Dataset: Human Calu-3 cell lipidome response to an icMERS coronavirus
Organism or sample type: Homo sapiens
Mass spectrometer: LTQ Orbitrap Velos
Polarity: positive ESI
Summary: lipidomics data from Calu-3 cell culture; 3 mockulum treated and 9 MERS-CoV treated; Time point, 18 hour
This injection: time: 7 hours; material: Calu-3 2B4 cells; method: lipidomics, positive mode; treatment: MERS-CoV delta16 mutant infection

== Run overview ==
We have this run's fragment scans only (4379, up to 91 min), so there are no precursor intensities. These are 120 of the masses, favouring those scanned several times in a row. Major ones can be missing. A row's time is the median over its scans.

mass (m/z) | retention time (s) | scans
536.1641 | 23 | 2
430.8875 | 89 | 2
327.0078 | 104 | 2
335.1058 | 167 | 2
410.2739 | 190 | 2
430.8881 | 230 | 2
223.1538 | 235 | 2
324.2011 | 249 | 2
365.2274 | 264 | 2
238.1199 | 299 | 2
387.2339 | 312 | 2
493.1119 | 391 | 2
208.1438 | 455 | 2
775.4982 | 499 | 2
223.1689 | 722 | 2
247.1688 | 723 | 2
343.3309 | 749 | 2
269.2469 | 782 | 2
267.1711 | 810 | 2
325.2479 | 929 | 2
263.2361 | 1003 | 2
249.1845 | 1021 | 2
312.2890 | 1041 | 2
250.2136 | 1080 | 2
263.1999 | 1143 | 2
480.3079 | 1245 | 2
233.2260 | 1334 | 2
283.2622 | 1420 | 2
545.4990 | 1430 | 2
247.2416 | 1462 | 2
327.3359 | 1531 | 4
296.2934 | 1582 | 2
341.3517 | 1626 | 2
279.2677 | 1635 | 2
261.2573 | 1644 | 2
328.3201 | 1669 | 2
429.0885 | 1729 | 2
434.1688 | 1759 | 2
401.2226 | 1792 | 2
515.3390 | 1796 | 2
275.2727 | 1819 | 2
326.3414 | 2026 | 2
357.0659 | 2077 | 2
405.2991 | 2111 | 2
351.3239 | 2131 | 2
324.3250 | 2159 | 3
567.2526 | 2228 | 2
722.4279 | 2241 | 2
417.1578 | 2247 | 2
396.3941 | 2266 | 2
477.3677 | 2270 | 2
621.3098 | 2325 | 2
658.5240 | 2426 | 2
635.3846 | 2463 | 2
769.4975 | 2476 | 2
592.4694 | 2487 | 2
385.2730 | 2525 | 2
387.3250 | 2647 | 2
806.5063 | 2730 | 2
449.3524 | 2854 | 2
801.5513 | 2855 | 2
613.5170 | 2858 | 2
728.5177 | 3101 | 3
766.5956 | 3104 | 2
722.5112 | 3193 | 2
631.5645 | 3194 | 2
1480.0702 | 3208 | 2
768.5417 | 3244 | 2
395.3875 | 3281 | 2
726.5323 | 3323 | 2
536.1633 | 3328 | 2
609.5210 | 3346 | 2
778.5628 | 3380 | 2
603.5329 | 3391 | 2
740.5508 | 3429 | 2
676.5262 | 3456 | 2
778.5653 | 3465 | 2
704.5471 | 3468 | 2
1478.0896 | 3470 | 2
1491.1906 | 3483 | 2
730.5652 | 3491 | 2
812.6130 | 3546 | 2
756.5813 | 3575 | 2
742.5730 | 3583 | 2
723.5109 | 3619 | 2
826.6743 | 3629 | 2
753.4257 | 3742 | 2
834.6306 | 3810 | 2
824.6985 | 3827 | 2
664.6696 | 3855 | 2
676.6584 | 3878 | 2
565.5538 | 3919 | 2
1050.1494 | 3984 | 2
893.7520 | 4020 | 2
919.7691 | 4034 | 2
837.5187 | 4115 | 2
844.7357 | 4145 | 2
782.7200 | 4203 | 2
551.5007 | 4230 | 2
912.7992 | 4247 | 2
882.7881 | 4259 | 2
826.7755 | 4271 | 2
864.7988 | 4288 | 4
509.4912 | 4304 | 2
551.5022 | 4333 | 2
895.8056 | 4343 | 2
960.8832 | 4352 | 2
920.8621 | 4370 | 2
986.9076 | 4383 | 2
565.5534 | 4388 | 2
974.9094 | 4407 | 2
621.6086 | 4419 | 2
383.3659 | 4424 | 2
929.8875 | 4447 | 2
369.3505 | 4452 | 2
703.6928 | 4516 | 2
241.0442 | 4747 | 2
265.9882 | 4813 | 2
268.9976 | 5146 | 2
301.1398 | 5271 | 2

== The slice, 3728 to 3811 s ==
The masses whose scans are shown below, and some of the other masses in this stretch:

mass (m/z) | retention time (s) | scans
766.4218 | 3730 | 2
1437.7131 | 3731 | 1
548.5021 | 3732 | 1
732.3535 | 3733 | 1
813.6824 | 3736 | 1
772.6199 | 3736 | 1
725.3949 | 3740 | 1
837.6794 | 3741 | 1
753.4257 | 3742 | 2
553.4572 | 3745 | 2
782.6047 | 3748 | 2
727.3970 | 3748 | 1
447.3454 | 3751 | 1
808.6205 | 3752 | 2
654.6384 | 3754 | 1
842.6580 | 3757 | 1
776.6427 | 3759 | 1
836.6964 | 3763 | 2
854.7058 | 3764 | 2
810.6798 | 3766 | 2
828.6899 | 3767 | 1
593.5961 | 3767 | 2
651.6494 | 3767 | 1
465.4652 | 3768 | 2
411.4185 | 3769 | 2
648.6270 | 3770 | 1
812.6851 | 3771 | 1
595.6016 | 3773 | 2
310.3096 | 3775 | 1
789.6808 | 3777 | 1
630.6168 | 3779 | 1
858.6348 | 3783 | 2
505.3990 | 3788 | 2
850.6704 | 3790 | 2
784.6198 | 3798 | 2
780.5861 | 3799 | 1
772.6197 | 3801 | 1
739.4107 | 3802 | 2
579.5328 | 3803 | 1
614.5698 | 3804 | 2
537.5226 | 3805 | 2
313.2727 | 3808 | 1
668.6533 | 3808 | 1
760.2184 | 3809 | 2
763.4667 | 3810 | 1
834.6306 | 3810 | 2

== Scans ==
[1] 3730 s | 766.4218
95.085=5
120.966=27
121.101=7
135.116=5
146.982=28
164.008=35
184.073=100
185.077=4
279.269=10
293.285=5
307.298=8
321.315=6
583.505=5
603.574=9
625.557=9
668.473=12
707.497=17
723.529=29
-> Low-mass fragments fit 121.101 C9H13+, 95.085 C7H11+.

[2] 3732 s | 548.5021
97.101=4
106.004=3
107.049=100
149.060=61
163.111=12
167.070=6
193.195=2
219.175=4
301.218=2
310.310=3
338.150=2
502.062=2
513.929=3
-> [M+NH4]+ of C35H62O3; probably Irganox 1076, CCCCCCCCCCCCCCCCCCOC(=O)CCc1cc(C(C)(C)C)c(O)c(C(C)(C)C)c1 or a near isomer. Likely class: Fatty Acyls.
Peaks:
  107.049 C7H7O+
  149.060 C9H9O2+
  163.111 C11H15O+
  167.070 C9H11O3+
  219.175 C15H23O+

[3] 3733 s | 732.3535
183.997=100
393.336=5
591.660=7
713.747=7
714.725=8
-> Formula candidates: C36H55NNaO13+ 0.13.

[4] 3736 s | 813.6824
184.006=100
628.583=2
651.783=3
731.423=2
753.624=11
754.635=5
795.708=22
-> Tentatively the lipid SM 42:2;O2 (C47H93N2O6P, [M+H]+). Another ion of the same compound would help confirm this.
Peaks:
  753.624 C44H86N2O5P+ (loss of C3H8O)

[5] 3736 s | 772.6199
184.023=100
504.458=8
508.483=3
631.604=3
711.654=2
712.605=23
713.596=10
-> Ion formula probably C44H87NO7P+.

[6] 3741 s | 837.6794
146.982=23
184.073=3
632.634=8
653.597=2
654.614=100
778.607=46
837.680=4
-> Probably SM 42:1;O2, C47H95N2O6P, as [M+Na]+.
Peaks:
  146.982 C2H5NaO4P+
  632.634 C42H82NO2+
  654.614 C42H81NNaO2+
  778.607 C44H86NNaO6P+ (loss of C3H9N)
  837.680 C47H95N2NaO6P+ (precursor)

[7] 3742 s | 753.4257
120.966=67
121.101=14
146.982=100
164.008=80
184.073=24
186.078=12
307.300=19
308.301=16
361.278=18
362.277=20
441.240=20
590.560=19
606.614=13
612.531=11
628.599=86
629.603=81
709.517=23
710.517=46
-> Low-mass fragments fit 121.101 C9H13+.

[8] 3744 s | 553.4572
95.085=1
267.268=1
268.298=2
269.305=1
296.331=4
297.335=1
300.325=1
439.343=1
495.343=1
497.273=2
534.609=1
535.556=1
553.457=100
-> Ion formula probably C35H62NaO3+. Another ion of the same compound would help confirm this.

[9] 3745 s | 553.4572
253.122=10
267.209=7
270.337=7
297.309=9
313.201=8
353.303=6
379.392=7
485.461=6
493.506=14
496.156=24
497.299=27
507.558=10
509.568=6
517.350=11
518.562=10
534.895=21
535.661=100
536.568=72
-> Ion formula probably C35H62NaO3+. Another ion of the same compound would help confirm this.

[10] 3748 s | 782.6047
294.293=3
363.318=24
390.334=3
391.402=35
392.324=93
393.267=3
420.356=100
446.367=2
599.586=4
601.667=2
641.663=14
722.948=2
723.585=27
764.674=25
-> Composition C45H85NO7P+; not identified further. This scan alone may not settle the call.

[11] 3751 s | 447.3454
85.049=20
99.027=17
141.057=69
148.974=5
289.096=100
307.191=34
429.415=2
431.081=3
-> Ion formula probably C28H47O4+. Some main peaks are unassigned, so the spectrum may be mixed.

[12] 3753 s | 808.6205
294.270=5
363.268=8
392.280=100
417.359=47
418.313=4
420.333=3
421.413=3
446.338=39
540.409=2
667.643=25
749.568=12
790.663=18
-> Ion formula probably C47H87NO7P+. This scan alone may not settle the call.
Peaks:
  363.268 C26H35O+
  392.280 C23H38NO4+
  417.359 C27H47NO2+•
  446.338 C24H49NO4P+
  749.568 C44H80NO6P+•

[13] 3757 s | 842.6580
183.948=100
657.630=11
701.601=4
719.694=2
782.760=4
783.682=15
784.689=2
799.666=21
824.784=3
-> Ion formula probably C48H93NO8P+. This scan alone may not settle the call. Some main peaks are unassigned, so the spectrum may be mixed.

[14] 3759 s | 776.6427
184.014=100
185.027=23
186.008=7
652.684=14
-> Ion formula probably C44H89NO7P+. What was isolated is the M+2 isotope of that ion.

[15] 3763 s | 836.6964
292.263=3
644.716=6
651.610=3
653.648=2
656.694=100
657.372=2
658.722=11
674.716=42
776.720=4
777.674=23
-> Composition C50H94NO8+; not identified further. This scan alone may not settle the call.

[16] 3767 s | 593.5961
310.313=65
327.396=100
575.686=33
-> Ion C38H77N2O2+, likely [M+H]+ of C38H76N2O2; structure open.

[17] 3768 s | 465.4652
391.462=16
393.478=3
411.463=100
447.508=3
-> Ion formula probably C31H61O2+. Another ion of the same compound would help confirm this. Some main peaks are unassigned, so the spectrum may be mixed.

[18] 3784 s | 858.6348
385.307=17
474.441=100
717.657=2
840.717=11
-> Composition C51H89NO7P+; not identified further. Likely class: Glycerophospholipids. This scan alone may not settle the call.

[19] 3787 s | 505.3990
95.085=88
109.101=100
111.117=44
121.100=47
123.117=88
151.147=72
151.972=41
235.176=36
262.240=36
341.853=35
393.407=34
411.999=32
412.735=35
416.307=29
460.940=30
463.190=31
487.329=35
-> Ion formula probably C30H53N2O4+.
Peaks:
  95.085 C7H11+
  109.101 C8H13+
  111.117 C8H15+
  121.100 C9H13+
  123.117 C9H15+
  151.147 C11H19+
  262.240 C17H30N2+•

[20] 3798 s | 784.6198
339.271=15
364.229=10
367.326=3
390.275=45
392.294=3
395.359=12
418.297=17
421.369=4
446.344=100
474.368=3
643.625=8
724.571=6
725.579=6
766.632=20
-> Composition C45H87NO7P+; not identified further. This scan alone may not settle the call.

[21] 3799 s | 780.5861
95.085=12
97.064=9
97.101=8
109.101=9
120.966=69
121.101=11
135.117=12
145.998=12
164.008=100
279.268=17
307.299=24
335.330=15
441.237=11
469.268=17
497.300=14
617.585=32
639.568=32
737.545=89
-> Losses from the precursor: C2H8NO4P to 639.568. Low-mass fragments fit 135.117 C10H15+, 121.101 C9H13+, 109.101 C8H13+, 97.101 C7H13+, 97.064 C6H9O+, 95.085 C7H11+.

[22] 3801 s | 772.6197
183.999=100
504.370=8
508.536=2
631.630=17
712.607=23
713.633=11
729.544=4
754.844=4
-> Ion formula probably C44H87NO7P+.
Peaks:
  183.999 C3H7NO6P+

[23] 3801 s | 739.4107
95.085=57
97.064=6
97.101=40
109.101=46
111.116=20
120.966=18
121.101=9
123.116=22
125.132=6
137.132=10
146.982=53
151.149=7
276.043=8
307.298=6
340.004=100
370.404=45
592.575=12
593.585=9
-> Low-mass fragments fit 137.132 C10H17+, 125.132 C9H17+, 123.116 C9H15+, 121.101 C9H13+, 111.116 C8H15+, 109.101 C8H13+, 97.101 C7H13+, 97.064 C6H9O+, 95.085 C7H11+.

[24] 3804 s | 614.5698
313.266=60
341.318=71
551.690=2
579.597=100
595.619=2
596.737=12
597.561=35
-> Ion formula probably C37H76NO5+. Some main peaks are unassigned, so the spectrum may be mixed.

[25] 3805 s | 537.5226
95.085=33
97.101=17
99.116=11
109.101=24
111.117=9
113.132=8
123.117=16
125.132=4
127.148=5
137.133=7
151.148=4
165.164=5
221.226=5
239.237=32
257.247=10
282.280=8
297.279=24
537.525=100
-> Ion formula probably C35H69O3+. Another ion of the same compound would help confirm this.
Peaks:
  95.085 C7H11+
  97.101 C7H13+
  99.116 C7H15+
  109.101 C8H13+
  111.117 C8H15+
  113.132 C8H17+
  123.117 C9H15+
  125.132 C9H17+
  127.148 C9H19+
  137.133 C10H17+
  151.148 C11H19+
  165.164 C12H21+
  221.226 C16H29+
  239.237 C16H31O+
  257.247 C16H33O2+
  297.279 C19H37O2+
  537.525 C35H69O3+ (precursor)

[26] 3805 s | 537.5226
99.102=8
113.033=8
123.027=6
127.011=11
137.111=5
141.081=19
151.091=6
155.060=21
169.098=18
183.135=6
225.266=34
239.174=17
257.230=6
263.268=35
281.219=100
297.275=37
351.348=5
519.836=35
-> Ion formula probably C35H69O3+. Another ion of the same compound would help confirm this. Some main peaks are unassigned, so the spectrum may be mixed.

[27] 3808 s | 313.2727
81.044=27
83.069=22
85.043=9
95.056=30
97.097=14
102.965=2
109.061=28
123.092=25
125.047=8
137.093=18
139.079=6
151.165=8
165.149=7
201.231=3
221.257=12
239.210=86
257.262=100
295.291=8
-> Ion formula probably C19H37O3+. This scan alone may not settle the call.

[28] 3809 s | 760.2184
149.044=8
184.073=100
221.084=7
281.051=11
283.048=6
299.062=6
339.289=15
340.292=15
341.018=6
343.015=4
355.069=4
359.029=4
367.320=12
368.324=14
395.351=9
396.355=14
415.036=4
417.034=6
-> Likely siloxane background ion. This scan alone may not settle the call.

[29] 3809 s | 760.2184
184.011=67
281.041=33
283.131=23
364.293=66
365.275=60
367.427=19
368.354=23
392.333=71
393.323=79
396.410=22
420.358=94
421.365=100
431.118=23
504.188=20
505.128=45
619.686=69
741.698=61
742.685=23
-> Likely siloxane background ion. This scan alone may not settle the call.

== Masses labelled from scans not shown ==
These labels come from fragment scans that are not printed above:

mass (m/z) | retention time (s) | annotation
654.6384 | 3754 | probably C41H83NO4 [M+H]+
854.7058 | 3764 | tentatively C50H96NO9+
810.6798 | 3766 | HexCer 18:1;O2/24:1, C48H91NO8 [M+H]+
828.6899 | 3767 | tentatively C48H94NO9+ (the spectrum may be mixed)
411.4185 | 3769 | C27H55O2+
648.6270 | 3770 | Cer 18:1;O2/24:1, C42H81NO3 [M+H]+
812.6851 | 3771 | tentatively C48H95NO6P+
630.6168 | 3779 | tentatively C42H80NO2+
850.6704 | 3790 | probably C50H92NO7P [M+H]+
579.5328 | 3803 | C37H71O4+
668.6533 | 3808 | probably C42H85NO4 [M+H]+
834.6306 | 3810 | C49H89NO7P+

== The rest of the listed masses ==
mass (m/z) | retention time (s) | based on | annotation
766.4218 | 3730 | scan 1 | unknown
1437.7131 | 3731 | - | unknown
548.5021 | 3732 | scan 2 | likely Irganox 1076 or an isomer, C35H62O3 [M+NH4]+, usually a lab contaminant
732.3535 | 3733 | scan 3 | unknown
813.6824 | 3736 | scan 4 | tentatively SM 42:2;O2, C47H93N2O6P [M+H]+
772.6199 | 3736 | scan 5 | tentatively C44H87NO7P+
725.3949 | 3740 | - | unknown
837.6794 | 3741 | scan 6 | likely SM 42:1;O2, C47H95N2O6P [M+Na]+
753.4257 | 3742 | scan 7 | unknown
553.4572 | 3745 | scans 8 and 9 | tentatively C35H62NaO3+
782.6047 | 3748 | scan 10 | probably C45H85NO7P+
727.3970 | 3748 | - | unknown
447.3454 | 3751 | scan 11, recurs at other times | tentatively C28H47O4+ (the spectrum may be mixed) (perhaps background, or a peak's tail)
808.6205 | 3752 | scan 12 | tentatively C47H87NO7P+
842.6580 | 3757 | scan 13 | tentatively C48H93NO8P+ (the spectrum may be mixed)
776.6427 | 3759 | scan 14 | perhaps an isotope peak of C44H89NO7P+
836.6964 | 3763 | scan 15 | probably C50H94NO8+
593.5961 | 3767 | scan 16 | probably C38H76N2O2 [M+H]+
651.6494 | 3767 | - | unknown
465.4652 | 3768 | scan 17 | tentatively C31H61O2+ (the spectrum may be mixed)
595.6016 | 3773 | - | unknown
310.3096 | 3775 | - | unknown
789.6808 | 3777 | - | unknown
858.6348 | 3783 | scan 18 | probably C51H89NO7P+
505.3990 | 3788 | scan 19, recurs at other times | tentatively C30H53N2O4+ (perhaps background, or a peak's tail)
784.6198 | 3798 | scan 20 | probably C45H87NO7P+
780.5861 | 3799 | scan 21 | unknown
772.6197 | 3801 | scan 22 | tentatively C44H87NO7P+
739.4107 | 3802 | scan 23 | unknown
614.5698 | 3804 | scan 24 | tentatively C37H76NO5+ (the spectrum may be mixed)
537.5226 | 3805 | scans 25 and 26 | tentatively C35H69O3+
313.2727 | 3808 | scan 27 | tentatively C19H37O3+
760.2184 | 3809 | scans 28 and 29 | probably a siloxane background ion
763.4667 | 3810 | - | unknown